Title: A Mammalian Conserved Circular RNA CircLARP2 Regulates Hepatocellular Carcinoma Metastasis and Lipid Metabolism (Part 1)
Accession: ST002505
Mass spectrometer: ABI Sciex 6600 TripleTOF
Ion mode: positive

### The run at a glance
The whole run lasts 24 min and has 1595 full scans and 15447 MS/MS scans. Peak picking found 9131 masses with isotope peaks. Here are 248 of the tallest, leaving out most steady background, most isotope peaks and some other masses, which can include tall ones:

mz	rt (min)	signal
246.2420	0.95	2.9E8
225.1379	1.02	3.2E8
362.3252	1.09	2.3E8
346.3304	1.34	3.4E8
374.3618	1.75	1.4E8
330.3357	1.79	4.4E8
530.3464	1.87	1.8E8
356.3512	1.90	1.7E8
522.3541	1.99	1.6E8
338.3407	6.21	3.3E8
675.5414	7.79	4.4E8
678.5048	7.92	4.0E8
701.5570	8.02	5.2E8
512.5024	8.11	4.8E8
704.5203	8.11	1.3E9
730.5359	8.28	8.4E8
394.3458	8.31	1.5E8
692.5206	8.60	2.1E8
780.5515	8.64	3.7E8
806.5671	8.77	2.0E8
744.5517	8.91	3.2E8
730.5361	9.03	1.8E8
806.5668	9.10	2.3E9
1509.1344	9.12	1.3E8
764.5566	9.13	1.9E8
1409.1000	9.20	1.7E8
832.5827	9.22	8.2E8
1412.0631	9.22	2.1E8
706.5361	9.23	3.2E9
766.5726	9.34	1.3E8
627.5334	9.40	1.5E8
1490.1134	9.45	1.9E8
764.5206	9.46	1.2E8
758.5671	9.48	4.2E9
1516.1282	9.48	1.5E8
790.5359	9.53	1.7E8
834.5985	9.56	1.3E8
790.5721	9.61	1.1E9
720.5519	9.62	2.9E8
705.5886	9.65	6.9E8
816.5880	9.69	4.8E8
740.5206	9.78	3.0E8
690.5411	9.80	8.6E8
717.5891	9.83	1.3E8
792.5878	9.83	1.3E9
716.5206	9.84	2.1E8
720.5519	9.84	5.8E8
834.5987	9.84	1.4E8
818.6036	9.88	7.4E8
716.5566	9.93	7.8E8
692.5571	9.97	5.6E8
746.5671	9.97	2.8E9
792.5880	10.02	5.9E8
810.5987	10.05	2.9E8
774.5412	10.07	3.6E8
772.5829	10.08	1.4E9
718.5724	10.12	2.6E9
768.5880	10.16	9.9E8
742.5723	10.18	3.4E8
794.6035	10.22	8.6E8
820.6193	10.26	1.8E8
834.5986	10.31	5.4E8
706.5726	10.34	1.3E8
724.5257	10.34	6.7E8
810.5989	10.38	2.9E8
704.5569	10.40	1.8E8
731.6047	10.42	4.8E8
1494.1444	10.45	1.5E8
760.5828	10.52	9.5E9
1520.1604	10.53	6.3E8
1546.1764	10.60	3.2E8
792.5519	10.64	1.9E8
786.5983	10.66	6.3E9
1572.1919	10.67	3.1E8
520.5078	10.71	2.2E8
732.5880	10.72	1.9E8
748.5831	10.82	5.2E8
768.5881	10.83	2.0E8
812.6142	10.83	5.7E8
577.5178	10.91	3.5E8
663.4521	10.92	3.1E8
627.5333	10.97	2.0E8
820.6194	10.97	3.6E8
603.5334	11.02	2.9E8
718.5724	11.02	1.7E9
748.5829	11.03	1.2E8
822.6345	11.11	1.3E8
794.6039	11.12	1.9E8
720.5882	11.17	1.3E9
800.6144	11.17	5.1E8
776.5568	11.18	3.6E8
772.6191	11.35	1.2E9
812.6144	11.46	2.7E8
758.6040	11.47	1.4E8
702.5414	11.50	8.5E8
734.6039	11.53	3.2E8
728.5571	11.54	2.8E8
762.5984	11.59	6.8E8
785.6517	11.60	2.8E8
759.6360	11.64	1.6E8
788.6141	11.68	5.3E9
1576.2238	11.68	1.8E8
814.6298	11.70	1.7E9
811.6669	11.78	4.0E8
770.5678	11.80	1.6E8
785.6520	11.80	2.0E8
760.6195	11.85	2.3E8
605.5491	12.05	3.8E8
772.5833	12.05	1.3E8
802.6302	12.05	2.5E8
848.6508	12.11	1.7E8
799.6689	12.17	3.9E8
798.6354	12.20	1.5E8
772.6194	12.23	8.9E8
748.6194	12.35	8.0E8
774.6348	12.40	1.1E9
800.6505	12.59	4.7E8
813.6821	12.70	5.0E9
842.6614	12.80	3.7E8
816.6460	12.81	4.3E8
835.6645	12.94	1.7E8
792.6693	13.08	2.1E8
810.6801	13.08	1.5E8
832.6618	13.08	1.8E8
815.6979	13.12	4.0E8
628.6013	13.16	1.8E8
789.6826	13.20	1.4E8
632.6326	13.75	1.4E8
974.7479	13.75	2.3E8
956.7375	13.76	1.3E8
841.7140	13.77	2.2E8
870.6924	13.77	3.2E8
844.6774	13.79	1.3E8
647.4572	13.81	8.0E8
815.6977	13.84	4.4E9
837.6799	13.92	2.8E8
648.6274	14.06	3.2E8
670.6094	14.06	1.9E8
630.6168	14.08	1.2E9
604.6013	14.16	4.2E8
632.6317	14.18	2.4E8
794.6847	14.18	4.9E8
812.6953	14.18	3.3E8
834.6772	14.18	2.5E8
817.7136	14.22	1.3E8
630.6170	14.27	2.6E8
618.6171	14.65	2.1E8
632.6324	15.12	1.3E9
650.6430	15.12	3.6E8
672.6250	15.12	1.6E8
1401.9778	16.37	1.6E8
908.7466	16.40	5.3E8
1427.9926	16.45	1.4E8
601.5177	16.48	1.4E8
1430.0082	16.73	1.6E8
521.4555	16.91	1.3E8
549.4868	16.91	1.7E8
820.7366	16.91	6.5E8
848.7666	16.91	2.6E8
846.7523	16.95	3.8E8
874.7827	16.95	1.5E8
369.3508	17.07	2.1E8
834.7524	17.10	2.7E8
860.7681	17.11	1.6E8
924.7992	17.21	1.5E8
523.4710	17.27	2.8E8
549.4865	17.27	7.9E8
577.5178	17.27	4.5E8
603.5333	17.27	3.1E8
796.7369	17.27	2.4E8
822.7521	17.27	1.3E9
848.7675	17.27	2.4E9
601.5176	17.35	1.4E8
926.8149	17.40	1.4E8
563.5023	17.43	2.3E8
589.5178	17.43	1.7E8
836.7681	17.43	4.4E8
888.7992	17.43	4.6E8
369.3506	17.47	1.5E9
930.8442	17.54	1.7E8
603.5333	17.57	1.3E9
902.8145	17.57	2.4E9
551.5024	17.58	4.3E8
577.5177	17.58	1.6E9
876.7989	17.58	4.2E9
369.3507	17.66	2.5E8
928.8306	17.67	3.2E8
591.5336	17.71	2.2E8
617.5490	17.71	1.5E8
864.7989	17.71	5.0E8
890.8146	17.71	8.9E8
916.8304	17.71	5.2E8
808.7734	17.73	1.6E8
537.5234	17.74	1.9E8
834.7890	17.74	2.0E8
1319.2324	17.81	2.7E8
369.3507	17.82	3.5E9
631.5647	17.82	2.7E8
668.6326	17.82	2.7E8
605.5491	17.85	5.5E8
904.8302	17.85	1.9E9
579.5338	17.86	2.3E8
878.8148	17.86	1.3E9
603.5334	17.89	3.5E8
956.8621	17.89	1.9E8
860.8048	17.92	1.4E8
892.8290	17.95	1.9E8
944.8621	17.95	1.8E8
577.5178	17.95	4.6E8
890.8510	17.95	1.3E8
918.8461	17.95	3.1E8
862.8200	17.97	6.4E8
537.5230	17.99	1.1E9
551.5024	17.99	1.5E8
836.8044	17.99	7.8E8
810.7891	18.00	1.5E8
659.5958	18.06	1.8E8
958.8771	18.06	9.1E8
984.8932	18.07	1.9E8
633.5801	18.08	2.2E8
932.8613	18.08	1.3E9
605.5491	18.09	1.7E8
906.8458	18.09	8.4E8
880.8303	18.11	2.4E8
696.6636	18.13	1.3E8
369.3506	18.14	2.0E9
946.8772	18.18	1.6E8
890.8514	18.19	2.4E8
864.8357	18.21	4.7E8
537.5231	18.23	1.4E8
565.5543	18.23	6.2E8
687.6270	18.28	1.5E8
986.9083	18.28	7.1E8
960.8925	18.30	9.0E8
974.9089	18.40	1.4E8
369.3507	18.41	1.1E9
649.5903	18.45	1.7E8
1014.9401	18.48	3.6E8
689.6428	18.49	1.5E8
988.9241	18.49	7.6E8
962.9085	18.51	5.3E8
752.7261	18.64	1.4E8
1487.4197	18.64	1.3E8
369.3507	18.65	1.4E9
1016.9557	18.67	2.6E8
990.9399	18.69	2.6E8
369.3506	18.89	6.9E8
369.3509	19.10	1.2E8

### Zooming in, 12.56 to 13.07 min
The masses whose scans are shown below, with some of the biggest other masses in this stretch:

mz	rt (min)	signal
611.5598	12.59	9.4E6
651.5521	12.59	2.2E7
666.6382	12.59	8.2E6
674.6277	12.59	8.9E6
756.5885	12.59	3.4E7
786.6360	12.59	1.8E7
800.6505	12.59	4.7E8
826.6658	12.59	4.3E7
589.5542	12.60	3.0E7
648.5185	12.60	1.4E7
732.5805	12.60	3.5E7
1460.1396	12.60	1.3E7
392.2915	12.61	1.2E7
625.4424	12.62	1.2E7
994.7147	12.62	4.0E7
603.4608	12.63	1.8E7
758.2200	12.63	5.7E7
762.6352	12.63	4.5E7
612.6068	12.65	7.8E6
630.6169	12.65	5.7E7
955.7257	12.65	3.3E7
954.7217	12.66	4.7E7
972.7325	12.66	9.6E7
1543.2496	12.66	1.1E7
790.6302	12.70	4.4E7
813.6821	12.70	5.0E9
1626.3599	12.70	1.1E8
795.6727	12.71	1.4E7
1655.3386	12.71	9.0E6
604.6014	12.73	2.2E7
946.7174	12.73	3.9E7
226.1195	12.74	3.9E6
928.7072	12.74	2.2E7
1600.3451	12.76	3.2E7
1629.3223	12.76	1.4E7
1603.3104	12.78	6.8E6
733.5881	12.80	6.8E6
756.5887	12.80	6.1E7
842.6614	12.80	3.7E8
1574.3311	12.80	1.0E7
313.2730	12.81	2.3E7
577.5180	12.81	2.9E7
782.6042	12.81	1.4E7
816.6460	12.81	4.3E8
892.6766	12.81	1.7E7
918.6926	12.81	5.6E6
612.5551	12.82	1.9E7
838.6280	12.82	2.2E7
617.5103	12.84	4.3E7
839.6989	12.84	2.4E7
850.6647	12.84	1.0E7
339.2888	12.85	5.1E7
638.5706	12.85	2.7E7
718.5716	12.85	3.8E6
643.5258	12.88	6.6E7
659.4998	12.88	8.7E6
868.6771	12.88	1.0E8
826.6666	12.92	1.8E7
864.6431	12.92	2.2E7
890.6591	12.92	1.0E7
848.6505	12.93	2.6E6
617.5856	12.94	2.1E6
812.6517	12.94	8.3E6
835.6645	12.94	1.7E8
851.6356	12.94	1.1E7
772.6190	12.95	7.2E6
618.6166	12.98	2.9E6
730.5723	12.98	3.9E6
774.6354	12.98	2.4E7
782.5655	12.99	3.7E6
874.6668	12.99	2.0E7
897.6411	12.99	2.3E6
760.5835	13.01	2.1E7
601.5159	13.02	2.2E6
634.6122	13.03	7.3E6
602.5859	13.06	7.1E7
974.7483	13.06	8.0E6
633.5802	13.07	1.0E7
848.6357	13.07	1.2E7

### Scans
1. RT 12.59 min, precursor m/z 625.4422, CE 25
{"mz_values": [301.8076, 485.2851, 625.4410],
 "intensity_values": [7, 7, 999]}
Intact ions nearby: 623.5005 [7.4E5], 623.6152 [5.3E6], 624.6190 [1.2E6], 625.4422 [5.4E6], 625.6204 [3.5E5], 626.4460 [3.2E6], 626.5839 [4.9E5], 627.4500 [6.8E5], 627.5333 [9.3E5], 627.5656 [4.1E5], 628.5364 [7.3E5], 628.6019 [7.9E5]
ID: The ion is C37H62NaO6+. This ion alone may not settle the call.

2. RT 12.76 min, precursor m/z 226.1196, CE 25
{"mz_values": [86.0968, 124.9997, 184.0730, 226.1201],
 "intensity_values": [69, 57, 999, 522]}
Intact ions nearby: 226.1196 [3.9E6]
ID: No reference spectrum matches. Formula candidates: C8H21NO4P+, score 0.42. Precursor loses C3H6 to 184.0730. Fragments with one fitting formula: 86.0968 C5H12N+.

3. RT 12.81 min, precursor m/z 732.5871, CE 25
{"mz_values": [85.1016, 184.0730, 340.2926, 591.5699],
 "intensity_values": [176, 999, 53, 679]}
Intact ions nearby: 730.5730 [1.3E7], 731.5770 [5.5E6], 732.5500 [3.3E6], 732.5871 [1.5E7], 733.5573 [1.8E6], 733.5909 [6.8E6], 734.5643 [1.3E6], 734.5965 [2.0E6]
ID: Tentative composition C41H83NO7P+. (p = 0.81). Class: Glycerophospholipids.
Peak assignments:
- m/z 85.1016 C6H13+
- m/z 184.0730 C5H15NO4P+
- m/z 591.5699 C39H75O3+

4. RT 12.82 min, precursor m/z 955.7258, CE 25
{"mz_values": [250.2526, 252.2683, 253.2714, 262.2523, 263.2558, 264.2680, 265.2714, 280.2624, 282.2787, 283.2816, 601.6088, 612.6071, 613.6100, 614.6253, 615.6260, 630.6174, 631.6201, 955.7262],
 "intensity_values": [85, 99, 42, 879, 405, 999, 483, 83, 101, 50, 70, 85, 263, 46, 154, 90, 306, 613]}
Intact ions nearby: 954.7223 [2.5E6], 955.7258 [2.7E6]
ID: A weak lead: Hex2Cer 42:2;O2, C54H101NO13, [M+H-H2O]+. What was isolated is the M+1 isotope of that ion. (p = 0.53)

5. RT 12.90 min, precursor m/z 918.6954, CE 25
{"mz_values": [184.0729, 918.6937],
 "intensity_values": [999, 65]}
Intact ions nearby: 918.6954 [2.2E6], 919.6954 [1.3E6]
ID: Ion C54H97NO8P+, likely [M+H]+ of C54H96NO8P; structure open. (p = 1.00).
Peak assignments:
- m/z 184.0729 C5H15NO4P+
- m/z 918.6937 C54H97NO8P+ (precursor)

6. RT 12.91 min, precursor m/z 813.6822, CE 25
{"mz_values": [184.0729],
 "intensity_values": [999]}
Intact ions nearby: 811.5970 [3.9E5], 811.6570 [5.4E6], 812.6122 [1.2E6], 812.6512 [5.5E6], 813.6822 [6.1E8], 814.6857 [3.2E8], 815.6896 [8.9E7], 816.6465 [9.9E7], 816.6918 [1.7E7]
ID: Ion C47H94N2O6P+, likely [M+H]+ of C47H93N2O6P; structure open. (p = 0.99). Class: Sphingolipids.
Peak assignments:
- m/z 184.0729 C5H15NO4P+

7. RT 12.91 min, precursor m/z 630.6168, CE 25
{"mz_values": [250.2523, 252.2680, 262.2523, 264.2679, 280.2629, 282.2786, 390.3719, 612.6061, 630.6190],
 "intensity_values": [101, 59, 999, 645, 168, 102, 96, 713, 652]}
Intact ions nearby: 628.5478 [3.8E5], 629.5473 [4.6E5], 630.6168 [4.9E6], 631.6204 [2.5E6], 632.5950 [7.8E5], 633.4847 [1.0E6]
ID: The ion is C42H80NO2+. (p = 1.00).
Peak assignments:
- m/z 250.2523 C17H32N+
- m/z 252.2680 C17H34N+
- m/z 262.2523 C18H32N+
- m/z 264.2679 C18H34N+
- m/z 280.2629 C18H34NO+
- m/z 282.2786 C18H36NO+
- m/z 630.6190 C42H80NO2+ (precursor)

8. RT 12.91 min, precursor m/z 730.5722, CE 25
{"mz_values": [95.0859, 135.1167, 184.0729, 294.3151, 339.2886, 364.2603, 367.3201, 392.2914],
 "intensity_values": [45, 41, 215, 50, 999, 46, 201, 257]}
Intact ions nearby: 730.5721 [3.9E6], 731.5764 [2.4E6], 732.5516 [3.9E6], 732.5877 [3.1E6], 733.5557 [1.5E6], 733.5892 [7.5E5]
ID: The ion is C41H81NO7P+. (p = 0.99). Class: Glycerophospholipids.
Peak assignments:
- m/z 95.0859 C7H11+
- m/z 135.1167 C10H15+
- m/z 184.0729 C5H15NO4P+
- m/z 294.3151 C20H40N+
- m/z 339.2886 C21H39O3+
- m/z 364.2603 C18H39NO4P+
- m/z 367.3201 C23H43O3+
- m/z 392.2914 C20H43NO4P+

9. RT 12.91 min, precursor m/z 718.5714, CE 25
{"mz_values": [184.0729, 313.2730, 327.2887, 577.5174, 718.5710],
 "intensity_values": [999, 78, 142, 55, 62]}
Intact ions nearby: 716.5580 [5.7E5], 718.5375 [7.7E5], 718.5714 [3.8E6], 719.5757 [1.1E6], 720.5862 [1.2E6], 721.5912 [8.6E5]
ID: [M+H]+ of PC O-32:1, C40H80NO7P (rule-based lipid annotation).
Peak assignments:
- m/z 184.0729 C5H15NO4P+
- m/z 313.2730 C19H37O3+
- m/z 327.2887 C20H39O3+
- m/z 718.5710 C40H81NO7P+ (precursor)

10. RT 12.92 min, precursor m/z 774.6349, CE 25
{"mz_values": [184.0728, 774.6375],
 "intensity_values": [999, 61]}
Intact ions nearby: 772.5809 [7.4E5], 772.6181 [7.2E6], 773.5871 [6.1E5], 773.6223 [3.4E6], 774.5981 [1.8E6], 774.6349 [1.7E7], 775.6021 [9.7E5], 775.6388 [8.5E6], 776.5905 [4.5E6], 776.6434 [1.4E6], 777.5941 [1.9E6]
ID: Lipid: PC O-36:1 (C44H88NO7P, [M+H]+).
Peak assignments:
- m/z 184.0728 C5H15NO4P+
- m/z 774.6375 C44H89NO7P+ (precursor)

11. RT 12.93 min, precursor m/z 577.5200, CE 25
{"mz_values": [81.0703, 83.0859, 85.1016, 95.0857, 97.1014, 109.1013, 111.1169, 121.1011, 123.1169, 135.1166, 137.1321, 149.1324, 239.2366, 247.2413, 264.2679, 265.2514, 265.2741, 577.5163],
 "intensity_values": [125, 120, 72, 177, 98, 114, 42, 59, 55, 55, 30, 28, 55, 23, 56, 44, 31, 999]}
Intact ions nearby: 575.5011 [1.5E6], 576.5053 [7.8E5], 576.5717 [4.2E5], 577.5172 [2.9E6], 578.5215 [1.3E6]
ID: The ion is C37H69O4+. (p = 1.00).
Peak assignments:
- m/z 81.0703 C6H9+
- m/z 83.0859 C6H11+
- m/z 85.1016 C6H13+
- m/z 95.0857 C7H11+
- m/z 97.1014 C7H13+
- m/z 109.1013 C8H13+
- m/z 111.1169 C8H15+
- m/z 121.1011 C9H13+
- m/z 123.1169 C9H15+
- m/z 135.1166 C10H15+
- m/z 137.1321 C10H17+
- m/z 149.1324 C11H17+
- m/z 239.2366 C16H31O+
- m/z 247.2413 C18H31+
- m/z 577.5163 C37H69O4+ (precursor)

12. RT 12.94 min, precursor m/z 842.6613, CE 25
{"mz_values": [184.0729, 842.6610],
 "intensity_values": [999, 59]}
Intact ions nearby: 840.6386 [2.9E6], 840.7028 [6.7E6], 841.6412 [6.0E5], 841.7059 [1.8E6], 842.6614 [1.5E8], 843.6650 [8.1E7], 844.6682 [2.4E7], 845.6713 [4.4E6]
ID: Ion C48H93NO8P+, likely [M+H]+ of C48H92NO8P; structure open. (p = 1.00).
Peak assignments:
- m/z 184.0729 C5H15NO4P+
- m/z 842.6610 C48H93NO8P+ (precursor)

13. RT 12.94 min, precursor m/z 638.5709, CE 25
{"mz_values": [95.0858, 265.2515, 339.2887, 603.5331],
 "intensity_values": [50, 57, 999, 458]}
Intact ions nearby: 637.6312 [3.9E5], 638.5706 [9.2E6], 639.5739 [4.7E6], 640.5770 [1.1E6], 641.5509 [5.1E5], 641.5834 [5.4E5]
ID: Level 3: DG 18:1_18:1 | C39H72O5 | [M+NH4]+.
Peak assignments:
- m/z 95.0858 C7H11+
- m/z 339.2887 C21H39O3+
- m/z 603.5331 C39H71O4+ (H2O + NH3 lost)

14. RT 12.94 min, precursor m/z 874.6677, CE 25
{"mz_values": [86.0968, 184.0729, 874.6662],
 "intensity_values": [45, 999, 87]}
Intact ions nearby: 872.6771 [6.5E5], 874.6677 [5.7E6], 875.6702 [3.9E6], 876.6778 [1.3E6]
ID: Ion C52H93NO7P+, likely [M+H]+ of C52H92NO7P; structure open. (p = 0.98).
Peak assignments:
- m/z 86.0968 C5H12N+
- m/z 184.0729 C5H15NO4P+
- m/z 874.6662 C52H93NO7P+ (precursor)

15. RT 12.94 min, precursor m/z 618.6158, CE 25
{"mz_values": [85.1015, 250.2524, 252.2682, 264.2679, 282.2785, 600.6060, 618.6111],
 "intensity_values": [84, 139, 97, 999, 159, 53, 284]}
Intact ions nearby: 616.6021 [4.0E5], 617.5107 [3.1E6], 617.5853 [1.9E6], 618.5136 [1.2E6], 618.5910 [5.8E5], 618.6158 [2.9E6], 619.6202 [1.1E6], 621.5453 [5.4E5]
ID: The ion is C41H80NO2+. (p = 1.00). Class: Sphingolipids.
Peak assignments:
- m/z 85.1015 C6H13+
- m/z 250.2524 C17H32N+
- m/z 252.2682 C17H34N+
- m/z 264.2679 C18H34N+
- m/z 282.2785 C18H36NO+

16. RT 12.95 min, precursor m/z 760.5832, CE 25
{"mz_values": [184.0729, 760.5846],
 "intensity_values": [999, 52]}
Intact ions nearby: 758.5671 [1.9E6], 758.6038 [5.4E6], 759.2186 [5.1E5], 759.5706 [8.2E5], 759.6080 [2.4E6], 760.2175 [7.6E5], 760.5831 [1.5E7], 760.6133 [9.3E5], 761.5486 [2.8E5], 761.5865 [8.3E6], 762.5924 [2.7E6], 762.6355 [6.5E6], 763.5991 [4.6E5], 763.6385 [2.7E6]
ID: Ion C42H83NO8P+, likely [M+H]+ of C42H82NO8P; structure open. (p = 0.94).
Peak assignments:
- m/z 184.0729 C5H15NO4P+
- m/z 760.5846 C42H83NO8P+ (precursor)

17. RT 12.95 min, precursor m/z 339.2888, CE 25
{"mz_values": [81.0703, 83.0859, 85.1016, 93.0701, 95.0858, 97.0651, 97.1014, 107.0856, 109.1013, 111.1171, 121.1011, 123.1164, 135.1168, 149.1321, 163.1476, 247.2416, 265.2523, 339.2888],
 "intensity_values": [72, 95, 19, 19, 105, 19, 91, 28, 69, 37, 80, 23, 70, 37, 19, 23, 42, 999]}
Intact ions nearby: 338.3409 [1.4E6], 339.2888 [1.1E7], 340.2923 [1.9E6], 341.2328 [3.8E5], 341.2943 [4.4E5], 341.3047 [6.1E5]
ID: Comes out with scan 13, whose fragments include this mass, so it may be a piece broken off in the ion source. From this scan alone: The ion is C21H39O3+. (p = 1.00). Class: Glycerolipids. Possibly formed in the source.
Peak assignments:
- m/z 81.0703 C6H9+
- m/z 83.0859 C6H11+
- m/z 85.1016 C6H13+
- m/z 93.0701 C7H9+
- m/z 95.0858 C7H11+
- m/z 97.0651 C6H9O+
- m/z 97.1014 C7H13+
- m/z 107.0856 C8H11+
- m/z 109.1013 C8H13+
- m/z 111.1171 C8H15+
- m/z 121.1011 C9H13+
- m/z 123.1164 C9H15+
- m/z 135.1168 C10H15+
- m/z 149.1321 C11H17+
- m/z 163.1476 C12H19+
- m/z 247.2416 C18H31+ (C3H8O3 lost)
- m/z 265.2523 C18H33O+ (C3H6O2 lost)
- m/z 339.2888 C21H39O3+ (precursor)

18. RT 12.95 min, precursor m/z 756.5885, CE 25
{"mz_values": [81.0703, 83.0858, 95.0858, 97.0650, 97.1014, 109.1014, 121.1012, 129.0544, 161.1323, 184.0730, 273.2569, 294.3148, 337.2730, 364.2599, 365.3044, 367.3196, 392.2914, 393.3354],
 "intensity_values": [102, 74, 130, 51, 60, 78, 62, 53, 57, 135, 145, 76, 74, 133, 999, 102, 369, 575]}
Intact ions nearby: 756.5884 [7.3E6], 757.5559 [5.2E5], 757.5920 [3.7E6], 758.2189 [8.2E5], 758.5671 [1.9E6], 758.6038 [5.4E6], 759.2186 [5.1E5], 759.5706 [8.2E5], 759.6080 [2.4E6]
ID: The ion is C43H83NO7P+. (p = 1.00).
Peak assignments:
- m/z 81.0703 C6H9+
- m/z 83.0858 C6H11+
- m/z 95.0858 C7H11+
- m/z 97.0650 C6H9O+
- m/z 97.1014 C7H13+
- m/z 109.1014 C8H13+
- m/z 121.1012 C9H13+
- m/z 129.0544 C6H9O3+
- m/z 161.1323 C12H17+
- m/z 184.0730 C5H15NO4P+
- m/z 273.2569 C20H33+
- m/z 294.3148 C20H40N+
- m/z 337.2730 C21H37O3+
- m/z 364.2599 C22H36O4+•
- m/z 365.3044 C23H41O3+
- m/z 392.2914 C20H43NO4P+
- m/z 393.3354 C25H45O3+

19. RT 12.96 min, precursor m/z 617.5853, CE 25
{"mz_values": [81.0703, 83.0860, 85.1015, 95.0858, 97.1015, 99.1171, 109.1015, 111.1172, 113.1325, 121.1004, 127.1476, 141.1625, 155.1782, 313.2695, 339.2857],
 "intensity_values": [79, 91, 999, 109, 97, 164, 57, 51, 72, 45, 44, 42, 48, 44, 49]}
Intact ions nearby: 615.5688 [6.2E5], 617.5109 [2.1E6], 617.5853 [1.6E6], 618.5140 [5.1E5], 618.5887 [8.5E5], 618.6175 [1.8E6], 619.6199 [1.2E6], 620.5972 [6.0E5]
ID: Tentative composition C41H77O3+. This ion alone may not settle the call. (p = 0.81) The spectrum may be mixed.
Peak assignments:
- m/z 81.0703 C6H9+
- m/z 83.0860 C6H11+
- m/z 85.1015 C6H13+
- m/z 95.0858 C7H11+
- m/z 97.1015 C7H13+
- m/z 99.1171 C7H15+
- m/z 109.1015 C8H13+
- m/z 111.1172 C8H15+
- m/z 113.1325 C8H17+
- m/z 121.1004 C9H13+
- m/z 127.1476 C9H19+

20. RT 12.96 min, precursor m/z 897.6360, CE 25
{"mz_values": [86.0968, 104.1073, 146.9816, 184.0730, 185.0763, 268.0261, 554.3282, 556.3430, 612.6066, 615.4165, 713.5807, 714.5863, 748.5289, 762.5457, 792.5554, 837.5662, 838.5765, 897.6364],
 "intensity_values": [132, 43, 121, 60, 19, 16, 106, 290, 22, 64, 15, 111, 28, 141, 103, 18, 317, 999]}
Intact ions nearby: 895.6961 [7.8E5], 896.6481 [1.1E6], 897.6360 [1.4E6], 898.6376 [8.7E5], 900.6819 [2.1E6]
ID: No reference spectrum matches. No formula scored well. Fragments with one fitting formula: 104.1073 C5H14NO+, 86.0968 C5H12N+.

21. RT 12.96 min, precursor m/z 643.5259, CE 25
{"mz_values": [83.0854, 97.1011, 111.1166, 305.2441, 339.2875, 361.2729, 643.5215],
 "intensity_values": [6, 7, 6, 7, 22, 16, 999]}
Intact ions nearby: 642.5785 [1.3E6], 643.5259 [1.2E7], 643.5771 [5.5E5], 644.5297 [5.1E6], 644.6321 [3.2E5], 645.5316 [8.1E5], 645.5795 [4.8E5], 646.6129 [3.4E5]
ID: Elutes with scan 13, and the two masses fit one molecule, C39H72O5, as [M+NH4]+ there and [M+Na]+ here. [M+Na]+ of C39H72O5. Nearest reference: DG 18:1_18:1; the fit is partial. Chain lengths come from the fragments; sn-positions and double-bond positions are open.
Peak assignments:
- m/z 83.0854 C6H11+
- m/z 97.1011 C7H13+
- m/z 111.1166 C8H15+
- m/z 339.2875 C19H40NaO3+
- m/z 361.2729 C23H37O3+
- m/z 643.5215 C39H72NaO5+ (precursor)

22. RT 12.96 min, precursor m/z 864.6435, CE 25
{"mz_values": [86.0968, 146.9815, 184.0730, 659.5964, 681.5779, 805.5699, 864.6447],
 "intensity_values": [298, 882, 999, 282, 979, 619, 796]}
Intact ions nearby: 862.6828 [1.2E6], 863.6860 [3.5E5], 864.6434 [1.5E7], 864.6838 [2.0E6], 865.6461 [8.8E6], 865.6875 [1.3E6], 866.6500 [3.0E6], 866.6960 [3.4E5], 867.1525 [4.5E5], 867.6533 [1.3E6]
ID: Tentative composition C48H92NNaO8P+. (p = 0.87). Class: Glycerophospholipids.
Peak assignments:
- m/z 86.0968 C5H12N+
- m/z 146.9815 C2H5NaO4P+
- m/z 805.5699 C45H83NaO8P+ (C3H9N lost)
- m/z 864.6447 C48H92NNaO8P+ (precursor)

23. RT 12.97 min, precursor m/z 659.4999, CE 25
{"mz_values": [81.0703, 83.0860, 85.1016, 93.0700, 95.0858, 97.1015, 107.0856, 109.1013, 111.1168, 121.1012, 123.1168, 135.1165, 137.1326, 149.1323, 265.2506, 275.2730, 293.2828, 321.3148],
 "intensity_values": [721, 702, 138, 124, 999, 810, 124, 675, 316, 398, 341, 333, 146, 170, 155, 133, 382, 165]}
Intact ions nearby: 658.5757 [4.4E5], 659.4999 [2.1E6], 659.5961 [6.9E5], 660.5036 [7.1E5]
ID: Appears at about the same time as scan 13, and together they fit one molecule, C39H72O5, as [M+NH4]+ there and [M+K]+ here. That would make the ion C39H72KO5+.
Peak assignments:
- m/z 81.0703 C6H9+
- m/z 83.0860 C6H11+
- m/z 85.1016 C6H13+
- m/z 93.0700 C7H9+
- m/z 95.0858 C7H11+
- m/z 97.1015 C7H13+
- m/z 107.0856 C8H11+
- m/z 109.1013 C8H13+
- m/z 111.1168 C8H15+
- m/z 121.1012 C9H13+
- m/z 123.1168 C9H15+
- m/z 135.1165 C10H15+
- m/z 137.1326 C10H17+
- m/z 149.1323 C11H17+
- m/z 275.2730 C20H35+
- m/z 321.3148 C22H41O+

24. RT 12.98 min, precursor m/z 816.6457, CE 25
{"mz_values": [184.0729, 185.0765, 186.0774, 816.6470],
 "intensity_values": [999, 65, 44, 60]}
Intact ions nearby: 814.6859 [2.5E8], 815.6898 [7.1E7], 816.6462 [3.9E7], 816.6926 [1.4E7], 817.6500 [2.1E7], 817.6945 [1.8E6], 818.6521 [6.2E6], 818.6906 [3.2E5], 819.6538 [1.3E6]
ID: Lipid: PC 38:1 (C46H90NO8P, [M+H]+).
Peak assignments:
- m/z 184.0729 C5H15NO4P+
- m/z 816.6470 C46H91NO8P+ (precursor)

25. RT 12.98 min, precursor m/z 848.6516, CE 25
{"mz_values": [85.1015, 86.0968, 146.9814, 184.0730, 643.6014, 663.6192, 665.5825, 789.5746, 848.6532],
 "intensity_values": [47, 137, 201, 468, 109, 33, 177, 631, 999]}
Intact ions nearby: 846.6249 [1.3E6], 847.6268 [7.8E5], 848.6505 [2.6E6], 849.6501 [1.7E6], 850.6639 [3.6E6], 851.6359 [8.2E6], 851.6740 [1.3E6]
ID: Tentative composition C48H92NNaO7P+. This ion alone may not settle the call. (p = 0.64).
Peak assignments:
- m/z 85.1015 C6H13+
- m/z 86.0968 C5H12N+
- m/z 146.9814 C2H5NaO4P+
- m/z 848.6532 C48H92NNaO7P+ (precursor)

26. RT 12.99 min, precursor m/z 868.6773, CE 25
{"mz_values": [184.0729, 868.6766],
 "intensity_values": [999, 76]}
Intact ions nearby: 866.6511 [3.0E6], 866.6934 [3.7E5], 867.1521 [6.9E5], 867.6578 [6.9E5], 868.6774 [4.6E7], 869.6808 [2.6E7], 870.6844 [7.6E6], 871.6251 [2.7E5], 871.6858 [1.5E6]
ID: Lipid PC 42:3 (C50H94NO8P, [M+H]+); chains and positions are not fixed. (p = 0.93).
Peak assignments:
- m/z 184.0729 C5H15NO4P+
- m/z 868.6766 C50H95NO8P+ (precursor)

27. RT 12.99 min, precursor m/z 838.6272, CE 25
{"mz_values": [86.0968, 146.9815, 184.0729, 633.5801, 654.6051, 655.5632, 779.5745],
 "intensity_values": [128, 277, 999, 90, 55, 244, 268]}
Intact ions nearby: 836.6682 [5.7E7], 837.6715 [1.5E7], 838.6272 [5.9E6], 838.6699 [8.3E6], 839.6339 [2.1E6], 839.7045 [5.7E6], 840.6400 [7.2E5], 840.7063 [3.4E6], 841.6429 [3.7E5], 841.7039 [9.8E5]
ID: Appears at about the same time as scan 24, and together they fit one molecule, C46H90NO8P, as [M+H]+ there and [M+Na]+ here. That would make the ion C46H90NNaO8P+.
Peak assignments:
- m/z 86.0968 C5H12N+
- m/z 146.9815 C2H5NaO4P+
- m/z 654.6051 C40H80NO5+
- m/z 655.5632 C41H76NaO4+

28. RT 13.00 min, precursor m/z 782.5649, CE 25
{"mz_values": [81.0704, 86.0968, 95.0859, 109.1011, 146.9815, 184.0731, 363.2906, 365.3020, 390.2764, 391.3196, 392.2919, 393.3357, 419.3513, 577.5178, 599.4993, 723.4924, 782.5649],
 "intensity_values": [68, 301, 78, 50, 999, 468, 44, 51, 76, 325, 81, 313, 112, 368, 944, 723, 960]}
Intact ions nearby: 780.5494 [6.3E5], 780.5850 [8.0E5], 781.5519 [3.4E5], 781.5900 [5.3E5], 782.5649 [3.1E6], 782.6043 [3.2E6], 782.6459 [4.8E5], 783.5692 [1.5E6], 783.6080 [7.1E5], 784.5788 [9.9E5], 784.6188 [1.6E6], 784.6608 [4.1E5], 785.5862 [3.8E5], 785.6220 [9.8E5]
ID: Lipid PC 34:1 (C42H82NO8P, [M+Na]+); chains and positions are not fixed. (p = 0.93).
Peak assignments:
- m/z 81.0704 C6H9+
- m/z 86.0968 C5H12N+
- m/z 95.0859 C7H11+
- m/z 109.1011 C8H13+
- m/z 146.9815 C2H5NaO4P+
- m/z 363.2906 C23H39O3+
- m/z 365.3020 C21H42NaO3+
- m/z 393.3357 C25H45O3+
- m/z 419.3513 C27H47O3+
- m/z 723.4924 C39H73NaO8P+ (C3H9N lost)
- m/z 782.5649 C42H82NNaO8P+ (precursor)

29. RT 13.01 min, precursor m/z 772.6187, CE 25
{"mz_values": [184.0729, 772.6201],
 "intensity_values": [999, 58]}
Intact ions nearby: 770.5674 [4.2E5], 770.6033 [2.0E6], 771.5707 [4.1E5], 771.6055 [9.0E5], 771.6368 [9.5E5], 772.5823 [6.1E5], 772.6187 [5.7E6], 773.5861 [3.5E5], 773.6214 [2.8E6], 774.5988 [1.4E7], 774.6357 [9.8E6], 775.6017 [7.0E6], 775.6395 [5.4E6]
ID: ether phosphatidylcholine; PC O-36:2; C44H86NO7P; [M+H]+.
Peak assignments:
- m/z 184.0729 C5H15NO4P+
- m/z 772.6201 C44H87NO7P+ (precursor)

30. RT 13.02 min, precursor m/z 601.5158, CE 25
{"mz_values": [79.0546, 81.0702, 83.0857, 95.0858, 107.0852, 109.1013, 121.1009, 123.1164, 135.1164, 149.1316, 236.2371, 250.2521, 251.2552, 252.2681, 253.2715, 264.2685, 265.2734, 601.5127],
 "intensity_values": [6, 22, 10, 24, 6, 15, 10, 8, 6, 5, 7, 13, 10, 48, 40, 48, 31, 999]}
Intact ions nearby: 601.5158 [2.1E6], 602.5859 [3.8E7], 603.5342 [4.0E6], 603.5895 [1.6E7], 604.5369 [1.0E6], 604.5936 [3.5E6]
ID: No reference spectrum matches. No formula scored well. Fragments with one fitting formula: 135.1164 C10H15+, 123.1164 C9H15+, 121.1009 C9H13+, 109.1013 C8H13+, 107.0852 C8H11+, 95.0858 C7H11+, 83.0857 C6H11+, 81.0702 C6H9+, 79.0546 C6H7+.

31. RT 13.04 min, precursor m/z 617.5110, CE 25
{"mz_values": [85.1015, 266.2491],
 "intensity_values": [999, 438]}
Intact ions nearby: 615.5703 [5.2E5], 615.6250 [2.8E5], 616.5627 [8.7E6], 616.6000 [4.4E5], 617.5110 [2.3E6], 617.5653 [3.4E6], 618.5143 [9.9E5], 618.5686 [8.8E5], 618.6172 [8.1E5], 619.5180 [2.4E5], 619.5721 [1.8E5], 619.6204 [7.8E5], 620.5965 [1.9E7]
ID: Ion C37H70NaO5+, likely [M+Na]+ of C37H70O5; structure open. (p = 0.92) Class: Glycerolipids. A better scan would help confirm this. The spectrum may be mixed.
Peak assignments:
- m/z 85.1015 C6H13+

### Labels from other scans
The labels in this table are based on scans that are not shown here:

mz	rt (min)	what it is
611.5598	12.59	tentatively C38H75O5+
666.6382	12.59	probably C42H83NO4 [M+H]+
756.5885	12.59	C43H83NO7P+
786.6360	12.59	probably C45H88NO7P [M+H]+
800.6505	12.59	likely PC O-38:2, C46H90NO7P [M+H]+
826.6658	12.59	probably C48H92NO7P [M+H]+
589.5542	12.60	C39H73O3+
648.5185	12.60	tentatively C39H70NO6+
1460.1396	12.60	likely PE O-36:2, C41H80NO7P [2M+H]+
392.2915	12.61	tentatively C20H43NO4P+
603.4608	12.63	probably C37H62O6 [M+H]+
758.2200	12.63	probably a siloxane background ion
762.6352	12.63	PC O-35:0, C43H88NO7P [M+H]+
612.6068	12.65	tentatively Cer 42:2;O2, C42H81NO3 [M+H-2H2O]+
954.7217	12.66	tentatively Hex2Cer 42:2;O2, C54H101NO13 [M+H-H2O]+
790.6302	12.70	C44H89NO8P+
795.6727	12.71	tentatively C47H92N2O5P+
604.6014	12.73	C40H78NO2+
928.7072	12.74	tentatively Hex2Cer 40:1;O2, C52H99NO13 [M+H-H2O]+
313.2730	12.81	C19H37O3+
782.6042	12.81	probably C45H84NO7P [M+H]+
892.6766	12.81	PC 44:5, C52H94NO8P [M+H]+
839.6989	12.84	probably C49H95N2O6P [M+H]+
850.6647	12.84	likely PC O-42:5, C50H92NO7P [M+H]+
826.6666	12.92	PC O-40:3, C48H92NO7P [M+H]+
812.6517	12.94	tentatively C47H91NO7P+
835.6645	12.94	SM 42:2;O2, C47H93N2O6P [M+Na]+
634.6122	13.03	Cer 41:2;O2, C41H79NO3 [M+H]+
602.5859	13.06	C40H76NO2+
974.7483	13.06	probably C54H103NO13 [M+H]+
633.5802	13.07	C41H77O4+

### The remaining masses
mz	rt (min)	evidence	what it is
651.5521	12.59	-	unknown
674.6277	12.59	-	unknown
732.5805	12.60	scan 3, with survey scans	probably an isotope peak of 730.5726, and not the ion that its scan alone suggests
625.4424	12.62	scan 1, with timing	probably [M+Na]+ of the molecule that gives 603.4608 (C37H62O6)
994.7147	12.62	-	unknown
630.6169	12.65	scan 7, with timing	probably [M+H-H2O]+ of the molecule that gives 612.6068 (tentatively Cer 42:2;O2)
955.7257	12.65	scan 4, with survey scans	probably an isotope peak of 954.7217
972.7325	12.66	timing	probably [M+H]+ of the molecule that gives 954.7217 (tentatively Hex2Cer 42:2;O2)
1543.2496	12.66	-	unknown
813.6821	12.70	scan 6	probably C47H93N2O6P [M+H]+
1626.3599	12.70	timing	probably [2M+H]+ of the molecule that gives 813.6821 (C47H93N2O6P)
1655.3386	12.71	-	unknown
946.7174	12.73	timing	probably [M+H]+ of the molecule that gives 928.7072 (tentatively Hex2Cer 40:1;O2)
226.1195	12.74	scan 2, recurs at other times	unknown (perhaps background, or a peak's tail)
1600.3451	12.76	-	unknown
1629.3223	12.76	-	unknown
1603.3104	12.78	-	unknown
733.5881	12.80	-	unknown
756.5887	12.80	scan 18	C43H83NO7P+
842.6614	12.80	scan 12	probably C48H92NO8P [M+H]+
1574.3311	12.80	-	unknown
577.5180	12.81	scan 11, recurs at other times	C37H69O4+ (perhaps background, or a peak's tail)
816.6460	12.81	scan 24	PC 38:1, C46H90NO8P [M+H]+
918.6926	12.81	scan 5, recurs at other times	probably C54H96NO8P [M+H]+ (perhaps background, or a peak's tail)
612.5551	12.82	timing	probably [M+NH4]+ of the molecule that gives 617.5103 (C37H70O5)
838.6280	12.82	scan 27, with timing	probably [M+Na]+ of the molecule that gives 816.6460 (PC 38:1)
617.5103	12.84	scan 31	probably C37H70O5 [M+Na]+ (the spectrum may be mixed)
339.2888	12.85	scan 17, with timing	C21H39O3+, probably an in-source fragment of the molecule that gives 638.5706 (DG 18:1_18:1)
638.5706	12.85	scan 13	DG 18:1_18:1, C39H72O5 [M+NH4]+
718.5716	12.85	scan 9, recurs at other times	PC O-32:1, C40H80NO7P [M+H]+ (perhaps background, or a peak's tail)
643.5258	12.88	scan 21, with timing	probably [M+Na]+ of the molecule that gives 638.5706 (DG 18:1_18:1)
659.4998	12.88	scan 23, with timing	probably [M+K]+ of the molecule that gives 638.5706 (DG 18:1_18:1)
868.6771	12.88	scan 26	PC 42:3, C50H94NO8P [M+H]+
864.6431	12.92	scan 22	tentatively C48H92NNaO8P+
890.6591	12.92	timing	probably [M+Na]+ of the molecule that gives 868.6771 (PC 42:3)
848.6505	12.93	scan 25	tentatively C48H92NNaO7P+
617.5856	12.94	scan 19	tentatively C41H77O3+ (the spectrum may be mixed)
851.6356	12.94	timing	probably [M+K]+ of the molecule that gives 835.6645 (SM 42:2;O2)
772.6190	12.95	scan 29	PC O-36:2, C44H86NO7P [M+H]+
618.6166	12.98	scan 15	C41H80NO2+
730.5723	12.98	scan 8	C41H81NO7P+
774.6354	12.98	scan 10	PC O-36:1, C44H88NO7P [M+H]+
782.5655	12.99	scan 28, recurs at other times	PC 34:1, C42H82NO8P [M+Na]+ (perhaps background, or a peak's tail)
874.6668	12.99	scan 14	probably C52H92NO7P [M+H]+
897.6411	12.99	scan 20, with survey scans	probably an isotope peak of 896.6489
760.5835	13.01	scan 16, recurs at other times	probably C42H82NO8P [M+H]+ (perhaps background, or a peak's tail)
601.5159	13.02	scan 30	unknown
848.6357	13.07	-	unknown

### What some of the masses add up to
- At 12.63 min, 2 masses probably come from one molecule, C37H62O6: 603.4608 [M+H]+ and 625.4424 [M+Na]+.
- At 12.65 min, 2 masses probably come from one molecule, tentatively Cer 42:2;O2 (C42H81NO3): 612.6068 [M+H-2H2O]+ and 630.6169 [M+H-H2O]+.
- At 12.66 min, 2 masses probably come from one molecule, tentatively Hex2Cer 42:2;O2 (C54H101NO13): 954.7217 [M+H-H2O]+ and 972.7325 [M+H]+.
- At 12.70 min, 2 masses probably come from one molecule, C47H93N2O6P: 813.6821 [M+H]+ and 1626.3599 [2M+H]+.
- At 12.74 min, 2 masses probably come from one molecule, tentatively Hex2Cer 40:1;O2 (C52H99NO13): 928.7072 [M+H-H2O]+ and 946.7174 [M+H]+.
- At 12.81 min, 2 masses probably come from one molecule, PC 38:1 (C46H90NO8P): 816.6460 [M+H]+ and 838.6280 [M+Na]+.
- At 12.84 min, 2 masses probably come from one molecule, C37H70O5: 617.5103 [M+Na]+ and 612.5551 [M+NH4]+.
- At 12.85 min, 4 masses probably come from one molecule, DG 18:1_18:1 (C39H72O5): 638.5706 [M+NH4]+, 643.5258 [M+Na]+, 659.4998 [M+K]+ and 339.2888 fragment.
- At 12.88 min, 2 masses probably come from one molecule, PC 42:3 (C50H94NO8P): 868.6771 [M+H]+ and 890.6591 [M+Na]+.
- At 12.94 min, 2 masses probably come from one molecule, SM 42:2;O2 (C47H93N2O6P): 835.6645 [M+Na]+ and 851.6356 [M+K]+.